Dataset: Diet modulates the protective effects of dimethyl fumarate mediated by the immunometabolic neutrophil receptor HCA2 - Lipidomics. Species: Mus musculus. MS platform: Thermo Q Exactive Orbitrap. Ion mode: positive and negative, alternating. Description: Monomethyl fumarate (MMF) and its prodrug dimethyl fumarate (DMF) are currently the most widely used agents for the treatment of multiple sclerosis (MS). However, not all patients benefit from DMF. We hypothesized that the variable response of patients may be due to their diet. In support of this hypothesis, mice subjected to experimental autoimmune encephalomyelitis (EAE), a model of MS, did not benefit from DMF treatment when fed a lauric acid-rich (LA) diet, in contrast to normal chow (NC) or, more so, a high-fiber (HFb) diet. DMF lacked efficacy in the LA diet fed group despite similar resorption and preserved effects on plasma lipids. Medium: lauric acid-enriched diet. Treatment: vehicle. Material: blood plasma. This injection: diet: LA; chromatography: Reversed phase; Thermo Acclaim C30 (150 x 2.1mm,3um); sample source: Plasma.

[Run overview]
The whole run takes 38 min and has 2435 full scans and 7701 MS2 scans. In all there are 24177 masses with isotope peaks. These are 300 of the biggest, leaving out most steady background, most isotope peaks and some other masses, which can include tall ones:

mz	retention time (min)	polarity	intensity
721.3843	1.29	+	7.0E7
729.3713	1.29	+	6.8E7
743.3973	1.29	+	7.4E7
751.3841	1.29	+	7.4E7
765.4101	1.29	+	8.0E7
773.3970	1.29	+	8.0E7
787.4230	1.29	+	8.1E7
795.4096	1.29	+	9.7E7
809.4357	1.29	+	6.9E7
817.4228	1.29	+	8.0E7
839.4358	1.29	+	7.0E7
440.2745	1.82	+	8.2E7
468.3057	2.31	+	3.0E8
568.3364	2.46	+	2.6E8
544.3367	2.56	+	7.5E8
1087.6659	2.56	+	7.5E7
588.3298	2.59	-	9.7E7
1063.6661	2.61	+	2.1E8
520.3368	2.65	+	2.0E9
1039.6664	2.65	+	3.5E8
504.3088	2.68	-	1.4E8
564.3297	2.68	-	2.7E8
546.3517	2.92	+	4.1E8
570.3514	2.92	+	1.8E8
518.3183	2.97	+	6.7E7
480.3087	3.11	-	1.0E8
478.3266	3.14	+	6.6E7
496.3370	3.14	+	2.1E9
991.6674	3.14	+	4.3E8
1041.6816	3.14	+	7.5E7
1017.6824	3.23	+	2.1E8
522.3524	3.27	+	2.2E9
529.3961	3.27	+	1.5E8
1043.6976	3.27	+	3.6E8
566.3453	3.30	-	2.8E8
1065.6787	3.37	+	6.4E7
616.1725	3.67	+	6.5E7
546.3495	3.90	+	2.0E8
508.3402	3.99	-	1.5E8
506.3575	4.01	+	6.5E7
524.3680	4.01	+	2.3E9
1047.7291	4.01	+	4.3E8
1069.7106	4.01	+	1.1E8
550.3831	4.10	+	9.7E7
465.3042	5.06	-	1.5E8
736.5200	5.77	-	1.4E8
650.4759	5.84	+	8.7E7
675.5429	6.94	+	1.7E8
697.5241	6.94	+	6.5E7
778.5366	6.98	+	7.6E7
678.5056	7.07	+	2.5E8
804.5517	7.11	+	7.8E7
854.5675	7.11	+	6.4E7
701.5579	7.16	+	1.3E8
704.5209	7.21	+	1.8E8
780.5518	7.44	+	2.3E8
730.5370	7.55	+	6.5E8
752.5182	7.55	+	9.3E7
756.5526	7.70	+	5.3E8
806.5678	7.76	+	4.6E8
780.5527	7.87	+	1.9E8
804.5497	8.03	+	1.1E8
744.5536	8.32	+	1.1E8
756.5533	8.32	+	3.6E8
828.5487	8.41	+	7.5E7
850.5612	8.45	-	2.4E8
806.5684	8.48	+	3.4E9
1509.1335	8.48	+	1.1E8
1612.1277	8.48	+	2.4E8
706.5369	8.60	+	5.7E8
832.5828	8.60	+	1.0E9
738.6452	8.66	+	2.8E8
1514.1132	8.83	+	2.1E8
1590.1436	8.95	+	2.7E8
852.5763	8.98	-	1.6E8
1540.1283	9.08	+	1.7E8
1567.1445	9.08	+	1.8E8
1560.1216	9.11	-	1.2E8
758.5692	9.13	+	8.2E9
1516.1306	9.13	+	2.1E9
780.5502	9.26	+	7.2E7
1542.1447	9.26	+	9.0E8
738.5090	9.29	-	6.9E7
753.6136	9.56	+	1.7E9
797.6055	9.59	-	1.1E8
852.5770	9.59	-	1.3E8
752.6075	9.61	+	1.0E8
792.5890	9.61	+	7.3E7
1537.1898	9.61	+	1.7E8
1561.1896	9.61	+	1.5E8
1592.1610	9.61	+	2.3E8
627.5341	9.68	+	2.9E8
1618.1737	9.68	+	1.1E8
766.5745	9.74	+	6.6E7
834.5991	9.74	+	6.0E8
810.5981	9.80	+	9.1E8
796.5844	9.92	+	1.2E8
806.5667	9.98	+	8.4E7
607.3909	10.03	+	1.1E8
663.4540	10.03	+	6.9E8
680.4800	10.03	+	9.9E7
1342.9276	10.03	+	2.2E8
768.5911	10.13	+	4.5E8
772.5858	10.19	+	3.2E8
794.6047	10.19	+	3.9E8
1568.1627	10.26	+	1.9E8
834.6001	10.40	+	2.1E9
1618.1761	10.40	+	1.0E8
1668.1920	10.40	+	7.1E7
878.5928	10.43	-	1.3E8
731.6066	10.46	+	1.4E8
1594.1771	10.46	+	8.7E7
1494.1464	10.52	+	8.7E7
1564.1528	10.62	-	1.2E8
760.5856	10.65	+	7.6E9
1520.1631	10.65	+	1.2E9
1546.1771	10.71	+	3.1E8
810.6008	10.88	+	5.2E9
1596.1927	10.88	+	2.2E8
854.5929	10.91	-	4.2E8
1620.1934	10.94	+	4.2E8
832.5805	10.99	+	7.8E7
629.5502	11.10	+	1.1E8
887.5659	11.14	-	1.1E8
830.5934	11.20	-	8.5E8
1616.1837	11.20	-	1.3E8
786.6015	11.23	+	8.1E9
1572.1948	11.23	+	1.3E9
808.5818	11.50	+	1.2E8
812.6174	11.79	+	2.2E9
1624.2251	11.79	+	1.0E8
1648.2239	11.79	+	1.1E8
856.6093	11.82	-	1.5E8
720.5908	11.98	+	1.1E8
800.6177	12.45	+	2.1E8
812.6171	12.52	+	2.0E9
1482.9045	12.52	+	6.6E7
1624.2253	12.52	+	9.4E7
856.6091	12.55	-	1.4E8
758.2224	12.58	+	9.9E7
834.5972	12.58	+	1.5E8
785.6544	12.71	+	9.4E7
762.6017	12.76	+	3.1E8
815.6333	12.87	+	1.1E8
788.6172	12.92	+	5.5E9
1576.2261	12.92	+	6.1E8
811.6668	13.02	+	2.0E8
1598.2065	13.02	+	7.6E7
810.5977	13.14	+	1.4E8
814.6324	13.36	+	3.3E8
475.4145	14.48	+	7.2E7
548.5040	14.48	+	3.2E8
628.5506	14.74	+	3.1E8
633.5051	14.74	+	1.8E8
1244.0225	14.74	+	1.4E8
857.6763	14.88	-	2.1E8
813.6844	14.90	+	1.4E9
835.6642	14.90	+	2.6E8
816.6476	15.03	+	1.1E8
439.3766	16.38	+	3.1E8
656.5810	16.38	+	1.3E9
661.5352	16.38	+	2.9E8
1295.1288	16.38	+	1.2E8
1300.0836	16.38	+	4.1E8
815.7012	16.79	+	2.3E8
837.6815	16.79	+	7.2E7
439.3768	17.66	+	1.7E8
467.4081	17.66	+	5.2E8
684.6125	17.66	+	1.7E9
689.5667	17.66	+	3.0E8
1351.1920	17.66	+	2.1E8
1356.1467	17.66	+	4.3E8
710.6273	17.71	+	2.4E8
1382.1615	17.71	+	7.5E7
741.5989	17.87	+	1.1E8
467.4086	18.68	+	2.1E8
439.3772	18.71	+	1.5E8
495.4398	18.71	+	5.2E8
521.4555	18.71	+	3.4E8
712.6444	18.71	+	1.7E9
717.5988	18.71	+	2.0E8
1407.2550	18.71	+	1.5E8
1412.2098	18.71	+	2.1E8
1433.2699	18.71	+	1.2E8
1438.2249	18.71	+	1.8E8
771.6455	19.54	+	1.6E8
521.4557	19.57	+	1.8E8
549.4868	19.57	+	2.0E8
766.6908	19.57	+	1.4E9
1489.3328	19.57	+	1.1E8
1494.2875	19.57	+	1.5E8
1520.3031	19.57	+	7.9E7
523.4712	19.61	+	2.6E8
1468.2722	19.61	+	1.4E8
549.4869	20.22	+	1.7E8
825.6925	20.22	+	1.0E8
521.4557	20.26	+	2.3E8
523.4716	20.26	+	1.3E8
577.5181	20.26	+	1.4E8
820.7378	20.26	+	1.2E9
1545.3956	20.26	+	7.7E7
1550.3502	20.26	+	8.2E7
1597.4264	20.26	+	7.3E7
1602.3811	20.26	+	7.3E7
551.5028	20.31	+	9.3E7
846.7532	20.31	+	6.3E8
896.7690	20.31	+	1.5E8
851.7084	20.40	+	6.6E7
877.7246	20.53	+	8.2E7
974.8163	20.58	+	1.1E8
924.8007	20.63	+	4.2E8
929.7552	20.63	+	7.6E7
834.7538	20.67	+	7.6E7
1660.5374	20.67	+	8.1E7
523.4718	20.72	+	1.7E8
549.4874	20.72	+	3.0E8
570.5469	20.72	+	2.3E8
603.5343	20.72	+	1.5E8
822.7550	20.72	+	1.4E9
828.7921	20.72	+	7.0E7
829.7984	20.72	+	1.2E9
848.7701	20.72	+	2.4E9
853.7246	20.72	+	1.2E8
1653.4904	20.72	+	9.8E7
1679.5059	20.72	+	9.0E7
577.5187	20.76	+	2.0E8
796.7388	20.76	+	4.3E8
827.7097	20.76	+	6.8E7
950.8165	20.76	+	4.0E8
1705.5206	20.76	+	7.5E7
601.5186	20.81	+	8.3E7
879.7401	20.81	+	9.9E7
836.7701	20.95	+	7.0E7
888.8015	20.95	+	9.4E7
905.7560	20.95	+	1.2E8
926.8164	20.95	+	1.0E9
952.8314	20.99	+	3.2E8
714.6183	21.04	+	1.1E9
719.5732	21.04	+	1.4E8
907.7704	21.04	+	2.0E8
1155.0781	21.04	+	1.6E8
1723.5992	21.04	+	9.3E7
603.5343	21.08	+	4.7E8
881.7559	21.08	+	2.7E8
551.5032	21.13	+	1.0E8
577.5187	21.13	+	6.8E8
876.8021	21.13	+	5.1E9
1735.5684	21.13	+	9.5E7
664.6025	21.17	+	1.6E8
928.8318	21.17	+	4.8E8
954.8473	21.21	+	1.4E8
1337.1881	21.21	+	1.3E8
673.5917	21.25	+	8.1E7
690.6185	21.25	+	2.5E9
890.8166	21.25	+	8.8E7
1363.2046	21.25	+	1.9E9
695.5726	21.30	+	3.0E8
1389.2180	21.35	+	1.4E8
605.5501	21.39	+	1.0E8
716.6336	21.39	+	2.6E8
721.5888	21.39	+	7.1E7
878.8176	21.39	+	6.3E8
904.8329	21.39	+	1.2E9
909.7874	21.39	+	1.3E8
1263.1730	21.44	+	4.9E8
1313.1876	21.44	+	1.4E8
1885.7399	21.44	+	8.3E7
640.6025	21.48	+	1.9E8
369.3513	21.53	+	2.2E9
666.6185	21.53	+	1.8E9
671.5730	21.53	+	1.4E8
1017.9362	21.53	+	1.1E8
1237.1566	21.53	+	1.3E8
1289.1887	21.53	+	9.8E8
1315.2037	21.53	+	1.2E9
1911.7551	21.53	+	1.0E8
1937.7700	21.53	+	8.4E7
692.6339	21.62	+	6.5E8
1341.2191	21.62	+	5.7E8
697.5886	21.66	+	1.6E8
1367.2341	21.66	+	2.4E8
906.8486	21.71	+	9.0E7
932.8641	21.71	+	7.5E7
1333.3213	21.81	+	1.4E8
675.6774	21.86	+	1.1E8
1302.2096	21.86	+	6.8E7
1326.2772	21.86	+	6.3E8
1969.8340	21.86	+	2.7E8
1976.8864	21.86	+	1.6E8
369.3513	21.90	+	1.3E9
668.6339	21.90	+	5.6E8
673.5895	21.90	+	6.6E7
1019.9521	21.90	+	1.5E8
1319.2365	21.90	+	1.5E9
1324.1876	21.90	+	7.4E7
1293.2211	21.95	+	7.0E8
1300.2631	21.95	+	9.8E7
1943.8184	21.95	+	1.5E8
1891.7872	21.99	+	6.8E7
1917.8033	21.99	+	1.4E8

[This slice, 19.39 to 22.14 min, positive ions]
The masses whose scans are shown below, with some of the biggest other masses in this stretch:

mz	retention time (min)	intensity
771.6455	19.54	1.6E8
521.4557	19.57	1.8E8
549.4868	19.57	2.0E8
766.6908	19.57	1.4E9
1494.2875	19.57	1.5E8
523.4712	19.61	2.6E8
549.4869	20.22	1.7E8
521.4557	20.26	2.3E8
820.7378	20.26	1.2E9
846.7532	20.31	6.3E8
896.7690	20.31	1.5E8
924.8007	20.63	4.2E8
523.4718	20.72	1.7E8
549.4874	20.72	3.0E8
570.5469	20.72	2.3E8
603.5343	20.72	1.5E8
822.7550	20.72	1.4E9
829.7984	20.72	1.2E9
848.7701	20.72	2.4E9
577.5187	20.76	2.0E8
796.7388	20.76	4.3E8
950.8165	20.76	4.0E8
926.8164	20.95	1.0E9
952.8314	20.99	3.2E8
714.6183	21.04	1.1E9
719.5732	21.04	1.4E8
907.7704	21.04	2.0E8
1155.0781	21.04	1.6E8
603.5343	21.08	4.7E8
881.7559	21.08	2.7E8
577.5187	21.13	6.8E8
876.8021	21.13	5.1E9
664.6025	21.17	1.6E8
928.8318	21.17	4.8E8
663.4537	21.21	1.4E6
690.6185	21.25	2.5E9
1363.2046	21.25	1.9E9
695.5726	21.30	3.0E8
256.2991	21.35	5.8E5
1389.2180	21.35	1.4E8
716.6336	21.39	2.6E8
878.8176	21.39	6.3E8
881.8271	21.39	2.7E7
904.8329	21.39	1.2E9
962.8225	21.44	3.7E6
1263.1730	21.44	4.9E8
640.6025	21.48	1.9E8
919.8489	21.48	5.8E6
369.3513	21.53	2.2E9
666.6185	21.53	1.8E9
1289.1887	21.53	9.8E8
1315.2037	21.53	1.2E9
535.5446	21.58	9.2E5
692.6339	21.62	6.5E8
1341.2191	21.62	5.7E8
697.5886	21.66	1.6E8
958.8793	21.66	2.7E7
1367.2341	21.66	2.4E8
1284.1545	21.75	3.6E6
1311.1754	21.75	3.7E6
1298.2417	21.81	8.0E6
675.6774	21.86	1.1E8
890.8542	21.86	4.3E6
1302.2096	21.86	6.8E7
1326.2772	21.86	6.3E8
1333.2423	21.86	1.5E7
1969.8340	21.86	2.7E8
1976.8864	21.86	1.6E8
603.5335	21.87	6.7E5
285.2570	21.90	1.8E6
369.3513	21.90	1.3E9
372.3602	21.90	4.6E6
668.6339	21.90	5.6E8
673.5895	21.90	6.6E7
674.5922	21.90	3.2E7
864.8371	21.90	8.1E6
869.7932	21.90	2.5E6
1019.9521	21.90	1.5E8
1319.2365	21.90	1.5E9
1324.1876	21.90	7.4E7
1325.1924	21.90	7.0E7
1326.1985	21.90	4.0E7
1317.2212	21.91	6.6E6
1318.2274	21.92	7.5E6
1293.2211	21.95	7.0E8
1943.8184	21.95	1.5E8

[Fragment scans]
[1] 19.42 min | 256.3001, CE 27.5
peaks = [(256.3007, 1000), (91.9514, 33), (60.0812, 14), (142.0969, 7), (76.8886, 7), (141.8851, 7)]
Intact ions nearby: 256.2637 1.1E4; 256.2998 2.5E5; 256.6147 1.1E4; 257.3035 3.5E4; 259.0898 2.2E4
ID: Ion formula probably C17H38N+.

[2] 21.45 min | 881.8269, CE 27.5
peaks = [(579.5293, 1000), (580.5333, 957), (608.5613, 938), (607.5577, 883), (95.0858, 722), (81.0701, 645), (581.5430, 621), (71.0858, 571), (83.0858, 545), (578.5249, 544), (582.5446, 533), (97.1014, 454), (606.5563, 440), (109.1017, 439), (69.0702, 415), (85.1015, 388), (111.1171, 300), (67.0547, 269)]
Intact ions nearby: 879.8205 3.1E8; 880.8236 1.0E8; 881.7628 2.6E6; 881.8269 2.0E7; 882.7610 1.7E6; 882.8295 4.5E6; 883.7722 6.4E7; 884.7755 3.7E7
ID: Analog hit: TG 52:0 | [M+NH4]+ | delta +0.9952 | +N -CH. Likely C54H105NO6, observed as [M+NH4]+. The link is tentative.
Assigned peaks:
  m/z 95.0858 C7H11+
  m/z 97.1014 C7H13+
  m/z 109.1017 C8H13+
  m/z 111.1171 C8H15+
  m/z 580.5333 C36H70NO4+

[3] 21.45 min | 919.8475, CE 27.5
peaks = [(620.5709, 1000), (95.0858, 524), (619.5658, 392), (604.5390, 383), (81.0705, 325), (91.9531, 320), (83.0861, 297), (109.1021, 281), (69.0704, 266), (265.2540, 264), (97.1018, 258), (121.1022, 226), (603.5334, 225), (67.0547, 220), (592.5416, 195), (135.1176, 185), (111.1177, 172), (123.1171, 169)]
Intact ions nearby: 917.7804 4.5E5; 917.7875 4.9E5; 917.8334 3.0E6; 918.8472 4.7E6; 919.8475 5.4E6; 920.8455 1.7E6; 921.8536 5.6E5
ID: The ion is C57H111N2O6+. Another ion of the same compound would help confirm this. Confidence 0.96.
Assigned peaks:
  m/z 67.0547 C5H7+
  m/z 69.0704 C5H9+
  m/z 81.0705 C6H9+
  m/z 83.0861 C6H11+
  m/z 95.0858 C7H11+
  m/z 97.1018 C7H13+
  m/z 109.1021 C8H13+
  m/z 111.1177 C8H15+
  m/z 121.1022 C9H13+
  m/z 123.1171 C9H15+
  m/z 135.1176 C10H15+
  m/z 265.2540 C18H33O+

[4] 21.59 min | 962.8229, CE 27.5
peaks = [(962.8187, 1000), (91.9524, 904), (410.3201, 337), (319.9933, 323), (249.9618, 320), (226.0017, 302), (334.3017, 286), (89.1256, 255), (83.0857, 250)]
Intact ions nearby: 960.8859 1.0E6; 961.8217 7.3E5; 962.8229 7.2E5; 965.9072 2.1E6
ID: Ion formula probably C61H110NaO6+. The selected precursor is its M+1 isotope peak.

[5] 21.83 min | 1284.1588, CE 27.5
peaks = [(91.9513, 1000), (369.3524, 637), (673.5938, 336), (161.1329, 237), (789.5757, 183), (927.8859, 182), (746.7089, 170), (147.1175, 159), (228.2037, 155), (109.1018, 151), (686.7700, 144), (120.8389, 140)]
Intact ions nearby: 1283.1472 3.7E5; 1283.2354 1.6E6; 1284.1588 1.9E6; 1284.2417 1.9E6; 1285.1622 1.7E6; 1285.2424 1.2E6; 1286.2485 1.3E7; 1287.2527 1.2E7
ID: Small ions: 147.1175 C11H15+, 109.1018 C8H13+. The spectrum may be mixed.

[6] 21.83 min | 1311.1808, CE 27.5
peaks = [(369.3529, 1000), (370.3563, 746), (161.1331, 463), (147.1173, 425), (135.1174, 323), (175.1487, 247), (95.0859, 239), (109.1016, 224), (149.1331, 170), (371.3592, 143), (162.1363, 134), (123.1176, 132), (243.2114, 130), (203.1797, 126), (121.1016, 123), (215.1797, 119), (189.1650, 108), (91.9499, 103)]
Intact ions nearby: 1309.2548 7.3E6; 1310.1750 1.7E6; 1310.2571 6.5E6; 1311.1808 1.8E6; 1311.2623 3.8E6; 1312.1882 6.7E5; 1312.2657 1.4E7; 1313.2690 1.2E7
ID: Small ions: 161.1331 C12H17+, 149.1331 C11H17+, 147.1173 C11H15+, 135.1174 C10H15+, 123.1176 C9H15+, 121.1016 C9H13+, 109.1016 C8H13+, 95.0859 C7H11+. The spectrum may be mixed.

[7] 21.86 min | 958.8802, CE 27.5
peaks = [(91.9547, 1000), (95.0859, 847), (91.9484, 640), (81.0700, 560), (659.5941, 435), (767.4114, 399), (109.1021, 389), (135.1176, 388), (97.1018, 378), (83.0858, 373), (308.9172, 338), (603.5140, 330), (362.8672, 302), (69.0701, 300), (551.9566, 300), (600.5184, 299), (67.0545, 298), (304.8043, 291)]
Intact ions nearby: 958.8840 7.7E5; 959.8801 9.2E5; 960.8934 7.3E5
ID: The ion is C61H116NO6+. Confidence 1.00.
Assigned peaks:
  m/z 67.0545 C5H7+
  m/z 69.0701 C5H9+
  m/z 81.0700 C6H9+
  m/z 83.0858 C6H11+
  m/z 95.0859 C7H11+
  m/z 97.1018 C7H13+
  m/z 109.1021 C8H13+
  m/z 135.1176 C10H15+
  m/z 600.5184 C35H70NO6+
  m/z 659.5941 C43H79O4+

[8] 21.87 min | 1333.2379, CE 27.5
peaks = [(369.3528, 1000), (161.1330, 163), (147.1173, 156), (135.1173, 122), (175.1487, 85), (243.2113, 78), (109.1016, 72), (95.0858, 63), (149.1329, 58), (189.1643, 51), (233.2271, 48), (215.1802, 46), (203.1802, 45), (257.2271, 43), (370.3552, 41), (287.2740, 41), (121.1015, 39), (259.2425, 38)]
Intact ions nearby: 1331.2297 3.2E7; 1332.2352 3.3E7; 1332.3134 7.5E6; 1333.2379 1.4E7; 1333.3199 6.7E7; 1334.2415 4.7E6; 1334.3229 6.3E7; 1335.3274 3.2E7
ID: Small ions: 161.1330 C12H17+, 149.1329 C11H17+, 147.1173 C11H15+, 135.1173 C10H15+, 109.1016 C8H13+, 95.0858 C7H11+. The spectrum may be mixed.

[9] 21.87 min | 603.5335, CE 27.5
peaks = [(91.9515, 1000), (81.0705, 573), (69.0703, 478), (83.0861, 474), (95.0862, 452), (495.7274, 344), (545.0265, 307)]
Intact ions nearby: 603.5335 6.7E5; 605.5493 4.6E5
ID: Ion formula probably C37H72NaO4+. Another ion of the same compound would help confirm this. Confidence 0.82.
Assigned peaks:
  m/z 69.0703 C5H9+
  m/z 81.0705 C6H9+
  m/z 83.0861 C6H11+
  m/z 95.0862 C7H11+

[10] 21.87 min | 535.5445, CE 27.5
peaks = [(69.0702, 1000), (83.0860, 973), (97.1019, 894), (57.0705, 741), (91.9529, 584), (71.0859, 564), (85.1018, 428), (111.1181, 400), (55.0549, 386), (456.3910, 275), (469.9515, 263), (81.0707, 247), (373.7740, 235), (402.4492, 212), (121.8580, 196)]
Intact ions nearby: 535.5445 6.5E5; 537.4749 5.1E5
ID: Likely formula C36H70O2 ([M+H]+, ion C36H71O2+). Confidence 0.76. Class: Fatty Acyls.
Assigned peaks:
  m/z 55.0549 C4H7+
  m/z 57.0705 C4H9+
  m/z 69.0702 C5H9+
  m/z 71.0859 C5H11+
  m/z 81.0707 C6H9+
  m/z 83.0860 C6H11+
  m/z 85.1018 C6H13+
  m/z 97.1019 C7H13+
  m/z 111.1181 C8H15+

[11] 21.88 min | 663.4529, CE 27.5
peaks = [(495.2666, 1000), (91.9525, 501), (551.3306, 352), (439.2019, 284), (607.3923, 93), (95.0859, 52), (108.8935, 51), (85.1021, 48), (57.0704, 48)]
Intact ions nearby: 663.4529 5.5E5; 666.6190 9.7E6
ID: Likely Tris(2,4-di-tert-butylphenyl)phosphate, CC(C)(C)c1ccc(OP(=O)(Oc2ccc(C(C)(C)C)cc2C(C)(C)C)Oc2ccc(C(C)(C)C)cc2C(C)(C)C)c(C(C)(C)C)c1 or a close isomer (C42H63O4P, [M+H]+). Confidence 0.72. Class: Organic phosphoric acids and derivatives.
Assigned peaks:
  m/z 57.0704 C4H9+
  m/z 85.1021 C6H13+
  m/z 95.0859 C7H11+
  m/z 439.2019 C26H32O4P+
  m/z 495.2666 C30H40O4P+ (C12H24 lost)
  m/z 551.3306 C34H48O4P+ (C8H16 lost)
  m/z 607.3923 C38H56O4P+ (C4H8 lost)
Ranked candidates for C42H63O4P [M+H]+:
  Tris(2,4-di-tert-butylphenyl)phosphate, CC(C)(C)c1ccc(OP(=O)(Oc2ccc(C(C)(C)C)cc2C(C)(C)C)Oc2ccc(C(C)(C)C)cc2C(C)(C)C)c(C(C)(C)C)c1 (0.47)
  tris(3,5-ditert-butylphenyl) phosphate, CC(C)(C)c1cc(OP(=O)(Oc2cc(C(C)(C)C)cc(C(C)(C)C)c2)Oc2cc(C(C)(C)C)cc(C(C)(C)C)c2)cc(C(C)(C)C)c1 (0.04)
  none of these (0.49)

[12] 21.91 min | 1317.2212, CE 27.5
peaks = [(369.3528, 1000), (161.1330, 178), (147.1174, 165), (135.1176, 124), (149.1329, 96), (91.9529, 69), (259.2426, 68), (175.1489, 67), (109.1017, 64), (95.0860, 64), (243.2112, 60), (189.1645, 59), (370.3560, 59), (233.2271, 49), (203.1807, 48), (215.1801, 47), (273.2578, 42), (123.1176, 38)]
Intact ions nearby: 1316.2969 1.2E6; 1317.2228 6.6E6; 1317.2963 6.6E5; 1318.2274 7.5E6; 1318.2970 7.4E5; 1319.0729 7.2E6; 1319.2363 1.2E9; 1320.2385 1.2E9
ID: Small ions: 161.1330 C12H17+, 149.1329 C11H17+, 147.1174 C11H15+, 135.1176 C10H15+, 109.1017 C8H13+, 95.0860 C7H11+.

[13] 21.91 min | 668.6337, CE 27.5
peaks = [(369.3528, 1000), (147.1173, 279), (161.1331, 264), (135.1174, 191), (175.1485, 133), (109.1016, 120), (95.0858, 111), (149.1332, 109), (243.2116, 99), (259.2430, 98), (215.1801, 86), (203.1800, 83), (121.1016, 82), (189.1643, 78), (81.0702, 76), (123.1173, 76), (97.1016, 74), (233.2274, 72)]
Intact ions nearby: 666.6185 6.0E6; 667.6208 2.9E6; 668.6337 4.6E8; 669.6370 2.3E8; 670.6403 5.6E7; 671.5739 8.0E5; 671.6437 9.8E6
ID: [M+NH4]+ of CE 18:1, C45H78O2 (rule-based lipid annotation).
Assigned peaks:
  m/z 81.0702 C6H9+
  m/z 95.0858 C7H11+
  m/z 97.1016 C7H13+
  m/z 109.1016 C8H13+
  m/z 121.1016 C9H13+
  m/z 123.1173 C9H15+
  m/z 135.1174 C10H15+
  m/z 147.1173 C11H15+
  m/z 149.1332 C11H17+
  m/z 161.1331 C12H17+
  m/z 175.1485 C13H19+
  m/z 189.1643 C14H21+
  m/z 203.1800 C15H23+
  m/z 215.1801 C16H23+
  m/z 233.2274 C17H29+
  m/z 243.2116 C18H27+
  m/z 259.2430 C19H31+
  m/z 369.3528 C27H45+

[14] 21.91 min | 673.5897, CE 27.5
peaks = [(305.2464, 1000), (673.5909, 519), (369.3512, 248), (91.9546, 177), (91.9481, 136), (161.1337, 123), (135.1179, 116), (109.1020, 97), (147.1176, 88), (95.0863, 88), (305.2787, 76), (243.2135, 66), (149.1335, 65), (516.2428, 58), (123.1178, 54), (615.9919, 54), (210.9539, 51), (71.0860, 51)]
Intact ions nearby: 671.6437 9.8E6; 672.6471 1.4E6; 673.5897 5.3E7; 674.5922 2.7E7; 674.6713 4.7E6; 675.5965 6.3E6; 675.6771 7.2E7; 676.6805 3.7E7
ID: Appears at about the same time as scan 13, and together they fit one molecule, C45H78O2, as [M+NH4]+ there and [M+Na]+ here. So this ion is probably C45H78NaO2+.
Assigned peaks:
  m/z 71.0860 C5H11+
  m/z 95.0863 C7H11+
  m/z 109.1020 C8H13+
  m/z 123.1178 C9H15+
  m/z 135.1179 C10H15+
  m/z 147.1176 C11H15+
  m/z 149.1335 C11H17+
  m/z 161.1337 C12H17+
  m/z 243.2135 C18H27+
  m/z 673.5909 C45H78NaO2+ precursor

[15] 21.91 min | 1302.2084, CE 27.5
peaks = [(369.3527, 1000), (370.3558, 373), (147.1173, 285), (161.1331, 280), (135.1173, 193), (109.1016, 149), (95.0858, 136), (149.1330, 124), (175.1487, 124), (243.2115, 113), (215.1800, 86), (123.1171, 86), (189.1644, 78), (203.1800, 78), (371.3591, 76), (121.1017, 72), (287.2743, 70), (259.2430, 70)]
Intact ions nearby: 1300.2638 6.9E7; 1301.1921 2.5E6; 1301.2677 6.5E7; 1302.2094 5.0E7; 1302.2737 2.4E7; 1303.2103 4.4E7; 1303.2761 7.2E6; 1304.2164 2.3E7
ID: Appears at about the same time as scan 13, and the two masses fit one molecule, C45H78O2, as [M+NH4]+ there and [2M+H]+ here. So this ion is probably C90H157O4+.
Assigned peaks:
  m/z 95.0858 C7H11+
  m/z 109.1016 C8H13+
  m/z 121.1017 C9H13+
  m/z 123.1171 C9H15+
  m/z 135.1173 C10H15+
  m/z 147.1173 C11H15+
  m/z 149.1330 C11H17+
  m/z 161.1331 C12H17+
  m/z 175.1487 C13H19+
  m/z 189.1644 C14H21+
  m/z 203.1800 C15H23+
  m/z 215.1800 C16H23+
  m/z 243.2115 C18H27+
  m/z 259.2430 C19H31+
  m/z 287.2743 C21H35+
  m/z 369.3527 C27H45+

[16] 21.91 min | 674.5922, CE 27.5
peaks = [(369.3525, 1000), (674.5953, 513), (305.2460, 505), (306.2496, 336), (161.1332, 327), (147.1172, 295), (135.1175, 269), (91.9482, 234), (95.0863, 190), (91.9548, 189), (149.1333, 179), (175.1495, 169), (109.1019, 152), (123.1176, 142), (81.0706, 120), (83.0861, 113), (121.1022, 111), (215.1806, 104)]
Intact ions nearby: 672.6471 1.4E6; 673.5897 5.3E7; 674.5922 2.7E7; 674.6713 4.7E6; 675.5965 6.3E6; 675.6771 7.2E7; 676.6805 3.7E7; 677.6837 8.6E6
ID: Likely the lipid CE 18:1 (C45H78O2, [M+Na]+). The selected precursor is its M+1 isotope peak. Confidence 0.76.

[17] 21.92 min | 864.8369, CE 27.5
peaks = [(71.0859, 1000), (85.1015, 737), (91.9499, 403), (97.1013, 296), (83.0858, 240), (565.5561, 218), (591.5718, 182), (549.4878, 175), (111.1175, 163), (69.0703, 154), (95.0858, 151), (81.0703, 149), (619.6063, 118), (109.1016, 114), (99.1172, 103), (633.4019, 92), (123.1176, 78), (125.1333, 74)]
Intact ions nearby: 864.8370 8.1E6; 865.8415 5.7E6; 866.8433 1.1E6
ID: Ion formula probably C55H110NO5+.
Assigned peaks:
  m/z 69.0703 C5H9+
  m/z 71.0859 C5H11+
  m/z 81.0703 C6H9+
  m/z 83.0858 C6H11+
  m/z 85.1015 C6H13+
  m/z 95.0858 C7H11+
  m/z 97.1013 C7H13+
  m/z 99.1172 C7H15+
  m/z 109.1016 C8H13+
  m/z 111.1175 C8H15+
  m/z 123.1176 C9H15+
  m/z 125.1333 C9H17+
  m/z 565.5561 C37H73O3+
  m/z 591.5718 C39H75O3+
  m/z 619.6063 C41H79O3+

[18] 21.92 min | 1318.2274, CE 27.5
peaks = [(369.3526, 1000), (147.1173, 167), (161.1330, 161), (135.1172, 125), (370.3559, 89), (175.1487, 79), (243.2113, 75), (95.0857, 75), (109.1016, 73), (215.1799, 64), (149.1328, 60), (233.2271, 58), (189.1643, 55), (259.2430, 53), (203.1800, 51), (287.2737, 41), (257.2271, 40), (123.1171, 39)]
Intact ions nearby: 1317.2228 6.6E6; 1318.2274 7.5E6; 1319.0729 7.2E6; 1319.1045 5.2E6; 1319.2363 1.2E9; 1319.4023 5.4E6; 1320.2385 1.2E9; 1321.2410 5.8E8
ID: Small ions: 147.1173 C11H15+, 109.1016 C8H13+.

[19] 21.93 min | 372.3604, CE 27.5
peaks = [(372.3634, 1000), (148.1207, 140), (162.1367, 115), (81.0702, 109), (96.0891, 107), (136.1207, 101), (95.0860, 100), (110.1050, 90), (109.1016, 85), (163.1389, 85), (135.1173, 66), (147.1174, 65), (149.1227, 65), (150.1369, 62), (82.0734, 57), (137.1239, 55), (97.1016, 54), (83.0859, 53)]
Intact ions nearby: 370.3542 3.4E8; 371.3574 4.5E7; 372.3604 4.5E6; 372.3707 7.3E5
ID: Small ions: 147.1174 C11H15+, 135.1173 C10H15+, 109.1016 C8H13+, 97.1016 C7H13+, 95.0860 C7H11+, 83.0859 C6H11+, 81.0702 C6H9+.

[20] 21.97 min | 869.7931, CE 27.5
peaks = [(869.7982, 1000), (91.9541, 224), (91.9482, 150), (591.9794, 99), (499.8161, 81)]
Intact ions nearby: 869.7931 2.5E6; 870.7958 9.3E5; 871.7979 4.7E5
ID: Ion formula probably C55H106NaO5+. Another ion of the same compound would help confirm this.

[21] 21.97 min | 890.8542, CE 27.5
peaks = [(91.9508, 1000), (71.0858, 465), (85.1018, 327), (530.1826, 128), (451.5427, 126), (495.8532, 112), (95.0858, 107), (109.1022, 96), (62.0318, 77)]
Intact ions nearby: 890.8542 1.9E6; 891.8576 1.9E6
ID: Ion formula probably C57H112NO5+. A better scan would help confirm this. Some main peaks are unassigned, so the spectrum may be mixed.

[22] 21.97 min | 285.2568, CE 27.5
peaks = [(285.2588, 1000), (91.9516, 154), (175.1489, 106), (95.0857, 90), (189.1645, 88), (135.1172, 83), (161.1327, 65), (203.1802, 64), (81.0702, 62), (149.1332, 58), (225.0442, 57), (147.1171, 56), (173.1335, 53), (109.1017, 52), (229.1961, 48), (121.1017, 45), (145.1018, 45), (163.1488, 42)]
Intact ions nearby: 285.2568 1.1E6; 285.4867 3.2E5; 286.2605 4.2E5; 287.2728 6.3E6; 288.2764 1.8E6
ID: The ion is C21H33+. A better scan would help confirm this. Confidence 0.98.
Assigned peaks:
  m/z 81.0702 C6H9+
  m/z 95.0857 C7H11+ (C14H22 lost)
  m/z 109.1017 C8H13+ (C13H20 lost)
  m/z 121.1017 C9H13+ (C12H20 lost)
  m/z 135.1172 C10H15+ (C11H18 lost)
  m/z 145.1018 C11H13+ (C10H20 lost)
  m/z 147.1171 C11H15+ (C10H18 lost)
  m/z 149.1332 C11H17+ (C10H16 lost)
  m/z 161.1327 C12H17+ (C9H16 lost)
  m/z 163.1488 C12H19+ (C9H14 lost)
  m/z 173.1335 C13H17+ (C8H16 lost)
  m/z 175.1489 C13H19+ (C8H14 lost)
  m/z 189.1645 C14H21+ (C7H12 lost)
  m/z 203.1802 C15H23+ (C6H10 lost)
  m/z 229.1961 C17H25+ (C4H8 lost)
  m/z 285.2588 C21H33+ precursor

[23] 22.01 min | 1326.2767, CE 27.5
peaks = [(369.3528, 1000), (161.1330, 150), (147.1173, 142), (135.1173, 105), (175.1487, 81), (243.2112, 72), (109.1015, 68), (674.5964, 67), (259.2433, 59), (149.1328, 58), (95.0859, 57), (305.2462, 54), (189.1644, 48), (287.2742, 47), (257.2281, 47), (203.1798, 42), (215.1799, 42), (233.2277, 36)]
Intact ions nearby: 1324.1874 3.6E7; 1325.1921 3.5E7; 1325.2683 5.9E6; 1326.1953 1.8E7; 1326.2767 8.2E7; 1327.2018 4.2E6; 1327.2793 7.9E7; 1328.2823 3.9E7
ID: Small ions: 161.1330 C12H17+, 147.1173 C11H15+, 135.1173 C10H15+, 109.1015 C8H13+, 95.0859 C7H11+.

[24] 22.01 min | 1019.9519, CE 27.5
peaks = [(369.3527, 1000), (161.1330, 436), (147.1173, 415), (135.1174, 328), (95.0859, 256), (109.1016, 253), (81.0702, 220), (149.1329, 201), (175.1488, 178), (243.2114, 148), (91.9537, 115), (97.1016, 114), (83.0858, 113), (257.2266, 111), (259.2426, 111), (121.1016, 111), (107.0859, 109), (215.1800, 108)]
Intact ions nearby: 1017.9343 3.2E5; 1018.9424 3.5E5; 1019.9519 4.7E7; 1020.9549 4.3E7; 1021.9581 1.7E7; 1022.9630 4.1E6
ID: Small ions: 149.1329 C11H17+, 147.1173 C11H15+, 135.1174 C10H15+, 121.1016 C9H13+, 109.1016 C8H13+, 107.0859 C8H11+, 97.1016 C7H13+, 95.0859 C7H11+, 83.0858 C6H11+, 81.0702 C6H9+.

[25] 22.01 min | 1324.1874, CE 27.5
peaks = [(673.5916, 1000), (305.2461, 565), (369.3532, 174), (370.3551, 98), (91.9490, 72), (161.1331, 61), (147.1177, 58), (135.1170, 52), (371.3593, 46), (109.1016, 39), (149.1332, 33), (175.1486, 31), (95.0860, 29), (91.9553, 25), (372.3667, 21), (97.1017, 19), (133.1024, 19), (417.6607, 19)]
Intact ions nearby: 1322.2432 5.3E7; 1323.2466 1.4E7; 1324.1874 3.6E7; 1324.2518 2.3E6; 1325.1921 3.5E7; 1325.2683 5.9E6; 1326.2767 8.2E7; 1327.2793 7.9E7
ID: Comes out with scan 13, and the two masses fit one molecule, C45H78O2, as [M+NH4]+ there and [2M+Na]+ here. So this ion is probably C90H156NaO4+.

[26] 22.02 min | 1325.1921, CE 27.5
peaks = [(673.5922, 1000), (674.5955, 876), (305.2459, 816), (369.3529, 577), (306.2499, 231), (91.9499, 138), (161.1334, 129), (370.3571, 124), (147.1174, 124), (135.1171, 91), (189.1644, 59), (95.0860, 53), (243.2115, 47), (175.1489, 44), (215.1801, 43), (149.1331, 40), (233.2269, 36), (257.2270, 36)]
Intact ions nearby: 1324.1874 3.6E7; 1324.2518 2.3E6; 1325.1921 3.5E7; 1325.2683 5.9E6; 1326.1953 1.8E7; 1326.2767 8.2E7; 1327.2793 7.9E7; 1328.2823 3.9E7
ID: Ion formula probably C90H156NaO4+. The selected precursor is its M+1 isotope peak.

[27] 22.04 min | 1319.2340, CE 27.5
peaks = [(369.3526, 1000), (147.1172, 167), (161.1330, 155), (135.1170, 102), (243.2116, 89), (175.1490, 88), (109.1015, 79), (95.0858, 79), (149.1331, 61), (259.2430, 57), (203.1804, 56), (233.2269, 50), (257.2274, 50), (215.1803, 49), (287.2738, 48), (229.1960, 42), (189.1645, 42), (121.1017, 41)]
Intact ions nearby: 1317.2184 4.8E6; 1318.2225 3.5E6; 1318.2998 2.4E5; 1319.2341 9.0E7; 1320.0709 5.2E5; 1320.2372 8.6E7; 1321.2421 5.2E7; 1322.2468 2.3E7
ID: Appears at about the same time as scan 13, and together they fit one molecule, C45H78O2, as [M+NH4]+ there and [2M+NH4]+ here. Likely the lipid CE 18:1 (C45H78O2, [2M+NH4]+). Another ion of the same compound would help confirm this. Confidence 0.75.
Assigned peaks:
  m/z 95.0858 C7H11+
  m/z 109.1015 C8H13+
  m/z 121.1017 C9H13+
  m/z 135.1170 C10H15+
  m/z 147.1172 C11H15+
  m/z 149.1331 C11H17+
  m/z 161.1330 C12H17+
  m/z 175.1490 C13H19+
  m/z 189.1645 C14H21+
  m/z 203.1804 C15H23+
  m/z 215.1803 C16H23+
  m/z 229.1960 C17H25+
  m/z 233.2269 C17H29+
  m/z 243.2116 C18H27+
  m/z 257.2274 C19H29+
  m/z 259.2430 C19H31+
  m/z 287.2738 C21H35+
  m/z 369.3526 C27H45+

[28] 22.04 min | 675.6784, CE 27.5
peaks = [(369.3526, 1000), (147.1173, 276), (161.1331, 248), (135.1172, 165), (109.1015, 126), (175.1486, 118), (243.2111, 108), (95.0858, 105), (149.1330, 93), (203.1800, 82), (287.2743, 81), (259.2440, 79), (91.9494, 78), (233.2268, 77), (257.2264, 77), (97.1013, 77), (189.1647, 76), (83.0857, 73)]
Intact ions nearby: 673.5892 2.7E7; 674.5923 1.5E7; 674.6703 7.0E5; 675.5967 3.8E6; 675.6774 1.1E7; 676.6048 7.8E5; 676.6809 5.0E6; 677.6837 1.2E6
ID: Ranked ion formulas (unconfirmed): C49H87+ 0.56. The first would be C49H86 as [M+H]+. Under C49H87+: assigned ions: 369.3526 C27H45+, 287.2743 C21H35+, 259.2440 C19H31+, 257.2264 C19H29+, 243.2111 C18H27+, 233.2268 C17H29+, 203.1800 C15H23+, 189.1647 C14H21+, 175.1486 C13H19+, 161.1331 C12H17+, 149.1330 C11H17+, 147.1173 C11H15+, 135.1172 C10H15+, 109.1015 C8H13+, 97.1013 C7H13+, 95.0858 C7H11+, 83.0857 C6H11+.

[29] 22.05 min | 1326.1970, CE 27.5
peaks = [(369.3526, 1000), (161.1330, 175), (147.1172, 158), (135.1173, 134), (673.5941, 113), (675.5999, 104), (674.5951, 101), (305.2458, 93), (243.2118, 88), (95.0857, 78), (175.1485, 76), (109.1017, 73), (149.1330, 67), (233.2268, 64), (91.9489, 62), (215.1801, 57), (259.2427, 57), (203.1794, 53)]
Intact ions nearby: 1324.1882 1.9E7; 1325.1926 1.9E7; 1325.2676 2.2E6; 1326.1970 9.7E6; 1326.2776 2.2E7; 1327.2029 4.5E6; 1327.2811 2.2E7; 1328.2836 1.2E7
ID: Ion formula probably C90H156NaO4+. The selected precursor is its M+2 isotope peak. Confidence 0.70. The spectrum may be mixed.

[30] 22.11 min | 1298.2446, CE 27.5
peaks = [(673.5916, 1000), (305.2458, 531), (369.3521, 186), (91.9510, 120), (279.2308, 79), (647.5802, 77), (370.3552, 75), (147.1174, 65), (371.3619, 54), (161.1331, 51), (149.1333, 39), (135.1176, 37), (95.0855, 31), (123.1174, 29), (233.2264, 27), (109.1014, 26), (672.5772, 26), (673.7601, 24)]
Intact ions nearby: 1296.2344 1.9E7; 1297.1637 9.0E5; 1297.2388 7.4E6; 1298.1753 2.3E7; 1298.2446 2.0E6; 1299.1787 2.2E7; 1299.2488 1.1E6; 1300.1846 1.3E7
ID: Small ions: 161.1331 C12H17+, 147.1174 C11H15+. The spectrum may be mixed.

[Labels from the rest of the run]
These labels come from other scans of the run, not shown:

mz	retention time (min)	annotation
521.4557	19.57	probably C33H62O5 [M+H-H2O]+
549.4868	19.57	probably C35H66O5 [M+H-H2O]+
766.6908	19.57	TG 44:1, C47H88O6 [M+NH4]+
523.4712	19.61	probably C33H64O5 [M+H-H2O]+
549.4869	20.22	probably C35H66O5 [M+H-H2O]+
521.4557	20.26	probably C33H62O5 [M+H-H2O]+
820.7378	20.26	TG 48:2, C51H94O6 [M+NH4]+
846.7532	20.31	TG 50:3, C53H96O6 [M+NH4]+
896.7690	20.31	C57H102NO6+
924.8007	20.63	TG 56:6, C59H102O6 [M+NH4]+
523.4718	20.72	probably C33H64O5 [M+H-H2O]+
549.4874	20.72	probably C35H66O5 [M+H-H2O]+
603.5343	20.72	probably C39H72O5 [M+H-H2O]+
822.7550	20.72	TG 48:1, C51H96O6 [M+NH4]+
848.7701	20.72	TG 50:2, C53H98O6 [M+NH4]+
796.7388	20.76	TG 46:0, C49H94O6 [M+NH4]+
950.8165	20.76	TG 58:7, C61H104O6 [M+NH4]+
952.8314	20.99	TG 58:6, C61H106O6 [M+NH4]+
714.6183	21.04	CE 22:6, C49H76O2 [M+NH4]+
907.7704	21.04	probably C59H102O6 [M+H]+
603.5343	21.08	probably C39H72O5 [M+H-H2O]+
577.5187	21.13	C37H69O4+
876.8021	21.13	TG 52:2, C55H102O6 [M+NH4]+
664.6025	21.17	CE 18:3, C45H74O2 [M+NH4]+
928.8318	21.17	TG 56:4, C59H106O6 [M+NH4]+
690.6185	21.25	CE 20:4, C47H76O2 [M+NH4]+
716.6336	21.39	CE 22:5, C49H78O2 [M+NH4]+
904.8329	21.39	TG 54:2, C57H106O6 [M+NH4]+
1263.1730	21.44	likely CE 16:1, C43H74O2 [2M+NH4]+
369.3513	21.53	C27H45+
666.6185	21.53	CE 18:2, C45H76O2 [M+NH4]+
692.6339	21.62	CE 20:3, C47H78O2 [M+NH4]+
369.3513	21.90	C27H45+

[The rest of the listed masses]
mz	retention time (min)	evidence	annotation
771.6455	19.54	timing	probably [M+Na]+ of the molecule that gives 766.6908 (TG 44:1)
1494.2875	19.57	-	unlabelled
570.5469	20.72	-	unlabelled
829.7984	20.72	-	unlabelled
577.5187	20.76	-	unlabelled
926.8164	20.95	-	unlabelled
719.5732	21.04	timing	probably [M+Na]+ of the molecule that gives 714.6183 (CE 22:6)
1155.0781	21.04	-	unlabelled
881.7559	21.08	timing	probably [M+Na]+ of the molecule that gives 876.8021 (TG 52:2)
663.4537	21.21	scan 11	likely Tris(2,4-di-tert-butylphenyl)phosphate or an isomer, C42H63O4P [M+H]+, usually a lab contaminant
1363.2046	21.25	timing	probably [2M+NH4]+ of the molecule that gives 690.6185 (CE 20:4)
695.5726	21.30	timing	probably [M+Na]+ of the molecule that gives 690.6185 (CE 20:4)
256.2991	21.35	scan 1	tentatively C17H38N+
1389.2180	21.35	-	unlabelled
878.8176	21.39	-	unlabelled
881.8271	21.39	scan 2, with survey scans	probably an isotope peak of 878.8176, and not the ion that its scan alone suggests
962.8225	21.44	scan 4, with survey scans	probably an isotope peak of 961.8176
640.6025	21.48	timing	probably [M+NH4]+ of the molecule that gives 1263.1730 (likely CE 16:1)
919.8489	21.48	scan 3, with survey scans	probably an isotope peak of 918.8477, and not the ion that its scan alone suggests
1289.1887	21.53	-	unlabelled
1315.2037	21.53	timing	probably [2M+NH4]+ of the molecule that gives 666.6185 (CE 18:2)
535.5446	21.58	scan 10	probably C36H70O2 [M+H]+
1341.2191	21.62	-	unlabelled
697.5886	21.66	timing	probably [M+Na]+ of the molecule that gives 692.6339 (CE 20:3)
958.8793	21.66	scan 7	C61H116NO6+
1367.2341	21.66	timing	probably [2M+NH4]+ of the molecule that gives 692.6339 (CE 20:3)
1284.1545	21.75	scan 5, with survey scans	probably an isotope peak of 1282.1443
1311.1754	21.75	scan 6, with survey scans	probably an isotope peak of 1308.1598
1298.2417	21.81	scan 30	unlabelled
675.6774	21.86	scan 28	unlabelled
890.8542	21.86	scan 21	tentatively C57H112NO5+ (the spectrum may be mixed)
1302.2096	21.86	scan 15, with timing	probably [2M+H]+ of the molecule that gives 668.6339 (CE 18:1)
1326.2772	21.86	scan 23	unlabelled
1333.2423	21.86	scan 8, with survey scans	probably an isotope peak of 1331.2294
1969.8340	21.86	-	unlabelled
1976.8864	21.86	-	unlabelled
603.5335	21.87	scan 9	tentatively C37H72NaO4+
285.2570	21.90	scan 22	probably C21H33+
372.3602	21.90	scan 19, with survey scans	probably an isotope peak of 369.3513
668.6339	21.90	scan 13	CE 18:1, C45H78O2 [M+NH4]+
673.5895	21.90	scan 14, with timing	probably [M+Na]+ of the molecule that gives 668.6339 (CE 18:1)
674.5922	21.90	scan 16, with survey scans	probably an isotope peak of 673.5895
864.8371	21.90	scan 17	tentatively C55H110NO5+
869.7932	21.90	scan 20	tentatively C55H106NaO5+
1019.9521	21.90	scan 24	unlabelled
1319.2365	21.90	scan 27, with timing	probably [2M+NH4]+ of the molecule that gives 668.6339 (CE 18:1)
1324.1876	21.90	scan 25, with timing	probably [2M+Na]+ of the molecule that gives 668.6339 (CE 18:1)
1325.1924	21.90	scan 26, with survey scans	probably an isotope peak of 1324.1876
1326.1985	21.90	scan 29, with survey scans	probably an isotope peak of 1324.1876
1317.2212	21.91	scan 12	unlabelled
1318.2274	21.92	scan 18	unlabelled
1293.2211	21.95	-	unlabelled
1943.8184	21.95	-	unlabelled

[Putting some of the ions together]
- At 19.57 min, 2 masses probably come from one molecule, TG 44:1 (C47H88O6): 766.6908 [M+NH4]+ and 771.6455 [M+Na]+.
- At 21.04 min, 2 masses probably come from one molecule, CE 22:6 (C49H76O2): 714.6183 [M+NH4]+ and 719.5732 [M+Na]+.
- At 21.13 min, 2 masses probably come from one molecule, TG 52:2 (C55H102O6): 876.8021 [M+NH4]+ and 881.7559 [M+Na]+.
- At 21.25 min, 3 masses probably come from one molecule, CE 20:4 (C47H76O2): 690.6185 [M+NH4]+, 695.5726 [M+Na]+ and 1363.2046 [2M+NH4]+.
- At 21.44 min, 2 masses probably come from one molecule, likely CE 16:1 (C43H74O2): 1263.1730 [2M+NH4]+ and 640.6025 [M+NH4]+.
- At 21.53 min, 2 masses probably come from one molecule, CE 18:2 (C45H76O2): 666.6185 [M+NH4]+ and 1315.2037 [2M+NH4]+.
- At 21.62 min, 3 masses probably come from one molecule, CE 20:3 (C47H78O2): 692.6339 [M+NH4]+, 697.5886 [M+Na]+ and 1367.2341 [2M+NH4]+.
- At 21.90 min, 5 masses probably come from one molecule, CE 18:1 (C45H78O2): 668.6339 [M+NH4]+, 673.5895 [M+Na]+, 1302.2096 [2M+H]+, 1324.1876 [2M+Na]+ and 1319.2365 [2M+NH4]+.